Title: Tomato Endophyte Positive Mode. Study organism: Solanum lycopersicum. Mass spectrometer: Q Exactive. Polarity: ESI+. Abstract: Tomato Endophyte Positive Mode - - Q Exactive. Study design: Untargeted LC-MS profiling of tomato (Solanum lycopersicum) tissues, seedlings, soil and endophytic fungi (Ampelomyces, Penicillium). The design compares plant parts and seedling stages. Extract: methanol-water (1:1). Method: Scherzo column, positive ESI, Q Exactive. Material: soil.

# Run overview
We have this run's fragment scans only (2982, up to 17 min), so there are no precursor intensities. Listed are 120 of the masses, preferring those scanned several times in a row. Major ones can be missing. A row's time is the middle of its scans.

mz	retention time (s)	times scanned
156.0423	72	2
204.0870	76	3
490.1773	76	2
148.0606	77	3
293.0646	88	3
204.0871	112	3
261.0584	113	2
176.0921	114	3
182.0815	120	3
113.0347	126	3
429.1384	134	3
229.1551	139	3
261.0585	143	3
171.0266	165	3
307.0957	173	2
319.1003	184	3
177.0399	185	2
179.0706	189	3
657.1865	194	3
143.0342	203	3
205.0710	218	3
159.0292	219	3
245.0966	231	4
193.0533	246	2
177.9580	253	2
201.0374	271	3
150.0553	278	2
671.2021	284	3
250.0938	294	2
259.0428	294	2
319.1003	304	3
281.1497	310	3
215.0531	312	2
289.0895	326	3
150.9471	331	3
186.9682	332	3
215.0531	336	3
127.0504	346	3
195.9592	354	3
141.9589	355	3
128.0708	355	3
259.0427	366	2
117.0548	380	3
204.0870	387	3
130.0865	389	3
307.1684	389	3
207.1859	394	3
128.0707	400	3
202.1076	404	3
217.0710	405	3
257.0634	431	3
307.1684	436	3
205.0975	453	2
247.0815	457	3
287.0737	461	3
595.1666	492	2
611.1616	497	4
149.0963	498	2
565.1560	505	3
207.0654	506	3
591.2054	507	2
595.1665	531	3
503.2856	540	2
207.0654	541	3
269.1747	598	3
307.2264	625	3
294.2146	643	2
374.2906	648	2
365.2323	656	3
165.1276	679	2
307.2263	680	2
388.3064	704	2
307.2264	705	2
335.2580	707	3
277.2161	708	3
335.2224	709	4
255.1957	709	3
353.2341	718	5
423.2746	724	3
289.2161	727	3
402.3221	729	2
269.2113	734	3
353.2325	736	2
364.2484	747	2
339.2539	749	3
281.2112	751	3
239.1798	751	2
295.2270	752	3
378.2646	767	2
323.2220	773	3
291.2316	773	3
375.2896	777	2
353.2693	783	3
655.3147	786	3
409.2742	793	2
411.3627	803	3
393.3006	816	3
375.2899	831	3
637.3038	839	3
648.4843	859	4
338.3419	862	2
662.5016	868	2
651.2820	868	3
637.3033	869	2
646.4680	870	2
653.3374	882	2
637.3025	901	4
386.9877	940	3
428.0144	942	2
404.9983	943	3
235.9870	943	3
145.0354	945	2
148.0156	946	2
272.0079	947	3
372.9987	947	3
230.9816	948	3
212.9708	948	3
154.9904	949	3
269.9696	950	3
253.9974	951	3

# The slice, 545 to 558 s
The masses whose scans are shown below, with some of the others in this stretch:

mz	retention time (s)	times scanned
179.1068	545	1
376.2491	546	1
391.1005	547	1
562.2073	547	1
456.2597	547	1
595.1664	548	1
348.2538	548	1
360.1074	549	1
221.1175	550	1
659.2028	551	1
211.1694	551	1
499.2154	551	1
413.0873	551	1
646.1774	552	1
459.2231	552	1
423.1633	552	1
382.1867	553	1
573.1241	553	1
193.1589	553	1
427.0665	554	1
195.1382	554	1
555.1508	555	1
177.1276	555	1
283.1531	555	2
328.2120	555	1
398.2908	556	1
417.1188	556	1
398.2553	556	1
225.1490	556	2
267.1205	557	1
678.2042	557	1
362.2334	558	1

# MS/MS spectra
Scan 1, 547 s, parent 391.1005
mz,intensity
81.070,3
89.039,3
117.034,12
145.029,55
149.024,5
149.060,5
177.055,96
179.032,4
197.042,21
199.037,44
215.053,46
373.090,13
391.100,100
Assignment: Likely 3-O-Feruloylquinic acid, COc1cc(C=CC(=O)OC2CC(O)(C(=O)O)CC(O)C2O)ccc1O (C17H20O9, [M+Na]+). Confidence 0.71. Class: Organooxygen compounds.
Annotated peaks:
117.034: C8H5O+
145.029: C9H5O2+
149.024: C8H5O3+
149.060: C9H9O2+ (piece *C=Cc1ccc(O)c(OC)c1)
177.055: C10H9O3+ feruloyl acylium
179.032: C7H8NaO4+
197.042: C7H10NaO5+
199.037: C10H8NaO3+
215.053: C7H12NaO6+
373.090: C17H18NaO8+ (loss of H2O)
391.100: C17H20NaO9+ (precursor)
Structure candidates for C17H20O9 [M+Na]+, most likely first:
3-O-Feruloylquinic acid, COc1cc(C=CC(=O)OC2CC(O)(C(=O)O)CC(O)C2O)ccc1O, p=71%
4-Feruloylquinic acid, COc1cc(C=CC(=O)OC2C(O)CC(O)(C(=O)O)CC2O)ccc1O, p=9%
something else, p=20%

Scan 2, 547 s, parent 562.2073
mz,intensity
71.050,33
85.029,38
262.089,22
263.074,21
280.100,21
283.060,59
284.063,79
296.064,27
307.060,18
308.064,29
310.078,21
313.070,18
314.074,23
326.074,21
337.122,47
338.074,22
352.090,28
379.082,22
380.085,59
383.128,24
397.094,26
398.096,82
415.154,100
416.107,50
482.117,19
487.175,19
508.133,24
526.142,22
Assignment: Neutral losses: C2H5NO2 to 487.175. Fragments with one fitting formula: 85.029 C4H5O2+, 71.050 C4H7O+. No confident formula. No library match.

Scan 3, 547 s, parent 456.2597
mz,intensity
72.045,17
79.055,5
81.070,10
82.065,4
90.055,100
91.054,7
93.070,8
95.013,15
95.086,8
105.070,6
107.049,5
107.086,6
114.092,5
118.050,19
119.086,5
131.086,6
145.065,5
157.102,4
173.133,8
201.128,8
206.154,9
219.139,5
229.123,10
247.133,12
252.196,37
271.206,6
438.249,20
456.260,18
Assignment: Tentative composition C23H38NO8+. Confidence 0.77.
Annotated peaks:
72.045: C3H6NO+
79.055: C6H7+
81.070: C6H9+
82.065: C5H8N+
90.055: C3H8NO2+
91.054: C7H7+
93.070: C7H9+
95.013: C5H3O2+
95.086: C7H11+
105.070: C8H9+
107.049: C7H7O+
107.086: C8H11+
114.092: C6H12NO+
118.050: C4H8NO3+
119.086: C9H11+
131.086: C10H11+
145.065: C10H9O+
157.102: C12H13+
173.133: C13H17+
201.128: C14H17O+
206.154: C13H20NO+
219.139: C14H19O2+
229.123: C15H17O2+
247.133: C15H19O3+
252.196: C15H26NO2+
271.206: C19H27O+
438.249: C23H36NO7+ (loss of H2O)
456.260: C23H38NO8+ (precursor)

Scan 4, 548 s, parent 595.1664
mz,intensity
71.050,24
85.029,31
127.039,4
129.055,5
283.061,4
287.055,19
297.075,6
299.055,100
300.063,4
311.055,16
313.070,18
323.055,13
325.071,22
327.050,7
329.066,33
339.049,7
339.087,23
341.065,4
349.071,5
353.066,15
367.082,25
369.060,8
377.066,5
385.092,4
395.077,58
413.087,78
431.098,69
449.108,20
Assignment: Composition C27H31O15+; not identified further. Confidence 1.00. Class: Flavonoids.
Annotated peaks:
71.050: C4H7O+
85.029: C4H5O2+
129.055: C6H9O3+
287.055: C15H11O6+
297.075: C17H13O5+
299.055: C16H11O6+
311.055: C17H11O6+
313.070: C17H13O6+
323.055: C18H11O6+
325.071: C18H13O6+
327.050: C17H11O7+
329.066: C17H13O7+
339.049: C18H11O7+
339.087: C19H15O6+
353.066: C19H13O7+
367.082: C20H15O7+
369.060: C19H13O8+
413.087: C21H17O9+
431.098: C21H19O10+
449.108: C21H21O11+

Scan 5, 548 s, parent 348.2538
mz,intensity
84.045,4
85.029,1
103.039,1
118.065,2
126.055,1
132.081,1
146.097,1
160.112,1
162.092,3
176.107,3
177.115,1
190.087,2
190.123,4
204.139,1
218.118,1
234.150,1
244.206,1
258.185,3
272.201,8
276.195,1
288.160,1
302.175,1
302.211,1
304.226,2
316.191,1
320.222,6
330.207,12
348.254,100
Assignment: Tentative composition C21H34NO3+. Confidence 0.76.
Annotated peaks:
84.045: C4H6NO+
85.029: C4H5O2+
103.039: C4H7O3+
118.065: C8H8N+
126.055: C6H8NO2+
132.081: C9H10N+
146.097: C10H12N+
160.112: C11H14N+
162.092: C10H12NO+
176.107: C11H14NO+
190.087: C11H12NO2+
190.123: C12H16NO+
204.139: C13H18NO+
218.118: C13H16NO2+
234.150: C14H20NO2+
244.206: C17H26N+
258.185: C17H24NO+ (loss of C4H10O2)
272.201: C18H26NO+ (loss of C3H8O2)
276.195: C17H26NO2+ (loss of C4H8O)
302.211: C19H28NO2+ (loss of C2H6O)
304.226: C19H30NO2+ (loss of C2H4O)
320.222: C19H30NO3+ (loss of C2H4)
348.254: C21H34NO3+ (precursor)

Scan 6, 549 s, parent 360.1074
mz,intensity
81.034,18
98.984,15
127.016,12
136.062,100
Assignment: Tentatively CCOP(=O)(O)OCC1OC(n2cnc3c(N)ncnc32)CC1O or a related isomer (C12H18N5O6P, [M+H]+). Confidence 0.51. Class: Purine nucleotides.
Annotated peaks:
81.034: C5H5O+
98.984: H4O4P+
127.016: C2H8O4P+
136.062: C5H6N5+
Structure candidates for C12H18N5O6P [M+H]+, most likely first:
CCOP(=O)(O)OCC1OC(n2cnc3c(N)ncnc32)CC1O, p=23%
CCOP(=O)(O)OC1CC(n2cnc3c(N)ncnc32)OC1CO, p=15%
something else, p=62%

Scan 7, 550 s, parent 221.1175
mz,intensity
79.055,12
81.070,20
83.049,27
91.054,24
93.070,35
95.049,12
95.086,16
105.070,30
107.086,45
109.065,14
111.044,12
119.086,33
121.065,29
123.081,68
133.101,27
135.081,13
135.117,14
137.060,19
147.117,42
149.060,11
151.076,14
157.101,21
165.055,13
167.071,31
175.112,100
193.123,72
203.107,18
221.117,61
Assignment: Composition C13H17O3+; not identified further. Confidence 1.00.
Annotated peaks:
79.055: C6H7+
81.070: C6H9+
83.049: C5H7O+
91.054: C7H7+
93.070: C7H9+
95.049: C6H7O+
95.086: C7H11+
105.070: C8H9+
107.086: C8H11+
109.065: C7H9O+
111.044: C6H7O2+
119.086: C9H11+
121.065: C8H9O+
123.081: C8H11O+ (loss of C5H6O2)
133.101: C10H13+ (loss of C3H4O3)
135.081: C9H11O+ (loss of C4H6O2)
135.117: C10H15+ (loss of C3H2O3)
137.060: C8H9O2+ (loss of C5H8O)
147.117: C11H15+ (loss of C2H2O3)
149.060: C9H9O2+ (loss of C4H8O)
151.076: C9H11O2+ (loss of C4H6O)
157.101: C12H13+ (loss of CH2O2 + H2O)
165.055: C9H9O3+ (loss of C4H8)
167.071: C9H11O3+ (loss of C4H6)
175.112: C12H15O+ (loss of CH2O2)
193.123: C12H17O2+ (loss of CO)
203.107: C13H15O2+ (loss of H2O)
221.117: C13H17O3+ (precursor)

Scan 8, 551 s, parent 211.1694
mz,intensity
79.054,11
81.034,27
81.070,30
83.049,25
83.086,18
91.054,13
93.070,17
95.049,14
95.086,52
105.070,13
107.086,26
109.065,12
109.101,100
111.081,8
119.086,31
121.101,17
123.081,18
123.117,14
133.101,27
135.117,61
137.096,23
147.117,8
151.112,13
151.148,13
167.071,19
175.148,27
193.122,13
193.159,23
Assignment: Composition C13H23O2+; not identified further. Confidence 1.00.
Annotated peaks:
79.054: C6H7+
81.034: C5H5O+
81.070: C6H9+
83.049: C5H7O+
83.086: C6H11+
91.054: C7H7+
93.070: C7H9+
95.049: C6H7O+
95.086: C7H11+
105.070: C8H9+
107.086: C8H11+
109.065: C7H9O+
109.101: C8H13+
111.081: C7H11O+
121.101: C9H13+ (loss of C4H10O2)
123.081: C8H11O+ (loss of C5H12O)
123.117: C9H15+ (loss of C4H8O2)
133.101: C10H13+
135.117: C10H15+ (loss of C3H8O2)
137.096: C9H13O+ (loss of C4H10O)
147.117: C11H15+
151.112: C10H15O+ (loss of C3H8O)
151.148: C11H19+ (loss of C2H4O2)
175.148: C13H19+ (loss of 2 H2O)
193.159: C13H21O+ (loss of H2O)

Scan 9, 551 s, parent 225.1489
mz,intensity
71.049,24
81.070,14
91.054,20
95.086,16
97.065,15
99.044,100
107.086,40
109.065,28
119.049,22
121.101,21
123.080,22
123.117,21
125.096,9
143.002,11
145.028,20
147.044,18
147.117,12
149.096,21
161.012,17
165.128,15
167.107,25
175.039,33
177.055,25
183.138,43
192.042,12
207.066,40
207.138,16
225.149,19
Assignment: Likely formula C13H20O3 ([M+H]+, ion C13H21O3+). Confidence 0.81.
Annotated peaks:
71.049: C4H7O+
81.070: C6H9+
91.054: C7H7+
95.086: C7H11+
97.065: C6H9O+
99.044: C5H7O2+
107.086: C8H11+
109.065: C7H9O+
119.049: C8H7O+
121.101: C9H13+
123.080: C8H11O+
123.117: C9H15+
125.096: C8H13O+
147.117: C11H15+ (loss of C2H6O3)
149.096: C10H13O+ (loss of C3H8O2)
165.128: C11H17O+ (loss of C2H4O2)
167.107: C10H15O2+ (loss of C3H6O)
183.138: C11H19O2+ (loss of C2H2O)
207.138: C13H19O2+ (loss of H2O)
225.149: C13H21O3+ (precursor)

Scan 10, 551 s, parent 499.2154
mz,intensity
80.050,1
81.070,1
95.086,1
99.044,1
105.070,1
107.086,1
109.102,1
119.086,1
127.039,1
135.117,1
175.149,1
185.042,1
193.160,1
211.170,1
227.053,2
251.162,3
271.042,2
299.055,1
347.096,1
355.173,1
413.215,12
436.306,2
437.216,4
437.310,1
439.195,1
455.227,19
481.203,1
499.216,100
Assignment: Likely formula C22H36O11 ([M+Na]+, ion C22H36NaO11+). Confidence 0.97.
Annotated peaks:
81.070: C6H9+
95.086: C7H11+
99.044: C5H7O2+
109.102: C8H13+
127.039: C6H7O3+
135.117: C10H15+
227.053: C8H12NaO6+
251.162: C13H24NaO3+
271.042: C9H12NaO8+
347.096: C12H20NaO10+
413.215: C19H34NaO8+ (loss of C3H2O3)
437.216: C21H34NaO8+ (loss of CH2O3)
439.195: C20H32NaO9+ (loss of C2H4O2)
455.227: C21H36NaO9+ (loss of CO2)
481.203: C22H34NaO10+ (loss of H2O)
499.216: C22H36NaO11+ (precursor)

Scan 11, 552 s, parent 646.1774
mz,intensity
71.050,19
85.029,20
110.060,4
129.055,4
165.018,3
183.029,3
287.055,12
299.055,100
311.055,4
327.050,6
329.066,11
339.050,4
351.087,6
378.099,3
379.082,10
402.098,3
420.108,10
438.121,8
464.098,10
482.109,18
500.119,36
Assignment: Likely formula C30H31NO15 ([M+H]+, ion C30H32NO15+). Confidence 0.78.
Annotated peaks:
71.050: C4H7O+
85.029: C4H5O2+
110.060: C6H8NO+
287.055: C15H11O6+
299.055: C16H11O6+
311.055: C17H11O6+
327.050: C17H11O7+
329.066: C17H13O7+
351.087: C20H15O6+
379.082: C21H15O7+
420.108: C23H18NO7+
438.121: C23H20NO8+
464.098: C24H18NO9+
482.109: C24H20NO10+
500.119: C24H22NO11+

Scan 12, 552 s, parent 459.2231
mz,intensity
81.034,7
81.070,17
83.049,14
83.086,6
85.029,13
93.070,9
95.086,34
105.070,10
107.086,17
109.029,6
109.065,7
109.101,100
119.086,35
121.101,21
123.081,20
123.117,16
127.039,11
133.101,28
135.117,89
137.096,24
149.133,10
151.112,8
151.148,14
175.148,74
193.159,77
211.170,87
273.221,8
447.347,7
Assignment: Likely formula C22H34O10 ([M+H]+, ion C22H35O10+). Confidence 0.95. Class: Fatty Acyls.
Annotated peaks:
81.034: C5H5O+
81.070: C6H9+
83.049: C5H7O+
83.086: C6H11+
85.029: C4H5O2+
93.070: C7H9+
95.086: C7H11+
105.070: C8H9+
107.086: C8H11+
109.029: C6H5O2+
109.065: C7H9O+
109.101: C8H13+
119.086: C9H11+
121.101: C9H13+
123.081: C8H11O+
123.117: C9H15+
127.039: C6H7O3+
133.101: C10H13+
135.117: C10H15+
137.096: C9H13O+
149.133: C11H17+
151.112: C10H15O+
151.148: C11H19+
175.148: C13H19+
193.159: C13H21O+
211.170: C13H23O2+
273.221: C19H29O+
Structure candidates for C22H34O10 [M+H]+, most likely first:
CC1=CC(=O)CC(C)(C)C1CCC(C)OC1OC(COC(=O)CC(=O)O)C(O)C(O)C1O, p=51%
something else, p=49%

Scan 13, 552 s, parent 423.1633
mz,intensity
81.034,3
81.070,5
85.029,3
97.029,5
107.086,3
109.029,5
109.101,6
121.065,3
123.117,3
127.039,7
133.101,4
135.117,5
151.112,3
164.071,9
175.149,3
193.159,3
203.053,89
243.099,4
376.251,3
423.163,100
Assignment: Likely formula C19H28O9 ([M+Na]+, ion C19H28NaO9+). Confidence 0.93.
Annotated peaks:
81.070: C6H9+
97.029: C5H5O2+
109.029: C6H5O2+
109.101: C8H13+
127.039: C6H7O3+
133.101: C10H13+
135.117: C10H15+
203.053: C6H12NaO6+
243.099: C13H16NaO3+
423.163: C19H28NaO9+ (precursor)

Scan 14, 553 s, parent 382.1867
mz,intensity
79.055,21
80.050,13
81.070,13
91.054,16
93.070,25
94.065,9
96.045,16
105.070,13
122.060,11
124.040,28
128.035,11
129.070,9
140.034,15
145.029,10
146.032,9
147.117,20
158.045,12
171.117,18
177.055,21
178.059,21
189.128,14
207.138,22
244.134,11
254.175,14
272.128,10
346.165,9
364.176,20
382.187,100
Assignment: Tentative composition C19H28NO7+. Confidence 0.81.
Annotated peaks:
79.055: C6H7+
80.050: C5H6N+
81.070: C6H9+
91.054: C7H7+
93.070: C7H9+
94.065: C6H8N+
96.045: C5H6NO+
105.070: C8H9+
122.060: C7H8NO+
124.040: C6H6NO2+
128.035: C5H6NO3+
129.070: C10H9+
140.034: C6H6NO3+
145.029: C9H5O2+
147.117: C11H15+
158.045: C6H8NO4+
171.117: C13H15+
177.055: C10H9O3+
189.128: C13H17O+
207.138: C13H19O2+
244.134: C15H18NO2+
254.175: C14H24NO3+
272.128: C16H18NO3+
346.165: C19H24NO5+ (loss of 2 H2O)
364.176: C19H26NO6+ (loss of H2O)
382.187: C19H28NO7+ (precursor)

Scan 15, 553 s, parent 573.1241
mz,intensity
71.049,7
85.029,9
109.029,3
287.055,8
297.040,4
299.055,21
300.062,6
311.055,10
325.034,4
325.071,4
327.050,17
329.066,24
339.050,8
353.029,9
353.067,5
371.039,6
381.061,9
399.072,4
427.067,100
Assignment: Likely formula C27H24O14 ([M+H]+, ion C27H25O14+). Confidence 0.96. Class: Flavonoids.
Annotated peaks:
71.049: C4H7O+
85.029: C4H5O2+
287.055: C15H11O6+
297.040: C16H9O6+
299.055: C16H11O6+
311.055: C17H11O6+
325.034: C17H9O7+
327.050: C17H11O7+
329.066: C17H13O7+
339.050: C18H11O7+
353.067: C19H13O7+
371.039: C18H11O9+
381.061: C20H13O8+
427.067: C21H15O10+

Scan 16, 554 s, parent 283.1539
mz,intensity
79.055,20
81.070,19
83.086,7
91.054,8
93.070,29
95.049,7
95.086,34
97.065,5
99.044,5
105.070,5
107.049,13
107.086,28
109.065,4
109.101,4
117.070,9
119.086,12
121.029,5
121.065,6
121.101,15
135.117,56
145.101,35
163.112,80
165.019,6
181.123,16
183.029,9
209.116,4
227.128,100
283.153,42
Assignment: Likely formula C15H22O5 ([M+H]+, ion C15H23O5+). Confidence 0.80.
Annotated peaks:
79.055: C6H7+
81.070: C6H9+
83.086: C6H11+
91.054: C7H7+
93.070: C7H9+
95.049: C6H7O+
95.086: C7H11+
97.065: C6H9O+
99.044: C5H7O2+
105.070: C8H9+
107.049: C7H7O+
107.086: C8H11+
109.101: C8H13+
117.070: C9H9+
119.086: C9H11+
121.029: C7H5O2+
121.065: C8H9O+
121.101: C9H13+
135.117: C10H15+
145.101: C11H13+
163.112: C11H15O+
181.123: C11H17O2+
183.029: C8H7O5+
227.128: C12H19O4+ (loss of C3H4O)
283.153: C15H23O5+ (precursor)

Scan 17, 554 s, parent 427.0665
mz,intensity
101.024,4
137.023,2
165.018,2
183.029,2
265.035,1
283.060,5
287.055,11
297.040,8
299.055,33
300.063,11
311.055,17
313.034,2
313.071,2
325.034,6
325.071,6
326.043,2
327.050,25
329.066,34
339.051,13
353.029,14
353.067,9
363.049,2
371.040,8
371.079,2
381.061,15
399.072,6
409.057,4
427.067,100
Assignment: Composition C21H15O10+; not identified further. Confidence 1.00.
Annotated peaks:
101.024: C4H5O3+
137.023: C7H5O3+
165.018: C8H5O4+
183.029: C8H7O5+
265.035: C12H9O7+
283.060: C16H11O5+
287.055: C15H11O6+
297.040: C16H9O6+
299.055: C16H11O6+
300.063: C16H12O6+•
311.055: C17H11O6+
313.034: C16H9O7+
313.071: C17H13O6+
325.034: C17H9O7+
325.071: C18H13O6+
327.050: C17H11O7+
329.066: C17H13O7+ (loss of C4H2O3)
339.051: C18H11O7+ (loss of C3H4O3)
353.067: C19H13O7+ (loss of C2H2O3)
363.049: C20H11O7+ (loss of CH2O2 + H2O)
371.040: C18H11O9+ (loss of C3H4O)
381.061: C20H13O8+ (loss of CH2O2)
399.072: C20H15O9+ (loss of CO)
409.057: C21H13O9+ (loss of H2O)
427.067: C21H15O10+ (precursor)

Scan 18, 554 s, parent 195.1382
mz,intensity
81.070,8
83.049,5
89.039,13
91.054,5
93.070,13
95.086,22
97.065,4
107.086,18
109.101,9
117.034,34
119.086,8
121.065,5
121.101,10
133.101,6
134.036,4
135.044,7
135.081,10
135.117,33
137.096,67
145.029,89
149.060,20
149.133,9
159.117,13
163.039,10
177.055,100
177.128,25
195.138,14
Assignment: Composition C12H19O2+; not identified further. Much of the strong signal is not assigned to this ion.

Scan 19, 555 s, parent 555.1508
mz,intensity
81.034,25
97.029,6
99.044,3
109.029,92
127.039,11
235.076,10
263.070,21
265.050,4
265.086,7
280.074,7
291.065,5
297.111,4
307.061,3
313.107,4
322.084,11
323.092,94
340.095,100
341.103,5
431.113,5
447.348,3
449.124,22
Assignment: Formula candidates: C28H27O12+ 0.76. Top candidate: [M+H]+ of C28H26O12. If C28H27O12+: assigned product ions: 449.124 C25H21O8+, 431.113 C25H19O7+, 341.103 C19H17O6+, 323.092 C19H15O5+, 313.107 C18H17O5+, 291.065 C18H11O4+, 265.086 C17H13O3+, 265.050 C16H9O4+, 263.070 C17H11O3+, 235.076 C16H11O2+, 127.039 C6H7O3+, 109.029 C6H5O2+, 97.029 C5H5O2+, 81.034 C5H5O+. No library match.

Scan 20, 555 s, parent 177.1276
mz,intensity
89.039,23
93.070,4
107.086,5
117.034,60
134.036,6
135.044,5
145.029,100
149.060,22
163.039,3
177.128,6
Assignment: Composition C12H17O+; not identified further. Another ion of the same compound would help confirm this. Much of the strong signal is not assigned to this ion.

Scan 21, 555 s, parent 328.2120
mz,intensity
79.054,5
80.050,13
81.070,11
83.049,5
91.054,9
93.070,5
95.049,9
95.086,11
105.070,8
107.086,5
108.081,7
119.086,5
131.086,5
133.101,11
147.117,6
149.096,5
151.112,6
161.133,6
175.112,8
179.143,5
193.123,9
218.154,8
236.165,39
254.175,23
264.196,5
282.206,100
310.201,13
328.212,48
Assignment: Composition C17H30NO5+; not identified further. Confidence 0.99.
Annotated peaks:
79.054: C6H7+
80.050: C5H6N+
81.070: C6H9+
83.049: C5H7O+
91.054: C7H7+
93.070: C7H9+
95.049: C6H7O+
95.086: C7H11+
105.070: C8H9+
107.086: C8H11+
108.081: C7H10N+
119.086: C9H11+
131.086: C10H11+
133.101: C10H13+
147.117: C11H15+
149.096: C10H13O+
151.112: C10H15O+
161.133: C12H17+
175.112: C12H15O+
179.143: C12H19O+
193.123: C12H17O2+
218.154: C14H20NO+
236.165: C14H22NO2+ (loss of C3H8O3)
254.175: C14H24NO3+ (loss of C3H6O2)
264.196: C16H26NO2+ (loss of CH2O2 + H2O)
282.206: C16H28NO3+ (loss of CH2O2)
310.201: C17H28NO4+ (loss of H2O)
328.212: C17H30NO5+ (precursor)

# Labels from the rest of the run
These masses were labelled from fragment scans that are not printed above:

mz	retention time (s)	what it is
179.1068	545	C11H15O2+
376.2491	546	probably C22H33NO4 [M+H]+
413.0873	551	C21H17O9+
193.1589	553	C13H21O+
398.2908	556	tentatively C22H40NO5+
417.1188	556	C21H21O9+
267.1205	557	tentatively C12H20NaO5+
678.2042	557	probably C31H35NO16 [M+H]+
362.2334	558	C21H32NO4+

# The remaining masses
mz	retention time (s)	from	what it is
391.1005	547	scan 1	likely 3-O-Feruloylquinic acid, C17H20O9 [M+Na]+
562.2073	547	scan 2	unknown
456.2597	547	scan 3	tentatively C23H38NO8+
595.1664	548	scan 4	C27H31O15+
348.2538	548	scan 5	tentatively C21H34NO3+
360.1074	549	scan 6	tentatively CCOP(=O)(O)OCC1OC(n2cnc3c(N)ncnc32)CC1O or an isomer, C12H18N5O6P [M+H]+
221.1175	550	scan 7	C13H17O3+
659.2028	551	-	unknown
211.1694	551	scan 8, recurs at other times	C13H23O2+ (perhaps background, or a peak's tail)
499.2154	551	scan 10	probably C22H36O11 [M+Na]+
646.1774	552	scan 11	probably C30H31NO15 [M+H]+
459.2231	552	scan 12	probably C22H34O10 [M+H]+
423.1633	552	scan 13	probably C19H28O9 [M+Na]+
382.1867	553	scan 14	tentatively C19H28NO7+
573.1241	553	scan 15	probably C27H24O14 [M+H]+
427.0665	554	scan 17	C21H15O10+
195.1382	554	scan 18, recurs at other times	probably C12H19O2+ (the spectrum may be mixed) (perhaps background, or a peak's tail)
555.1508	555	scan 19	unknown
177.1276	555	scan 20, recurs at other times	probably C12H17O+ (the spectrum may be mixed) (perhaps background, or a peak's tail)
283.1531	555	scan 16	probably C15H22O5 [M+H]+
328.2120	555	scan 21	C17H30NO5+
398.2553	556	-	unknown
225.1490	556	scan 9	probably C13H20O3 [M+H]+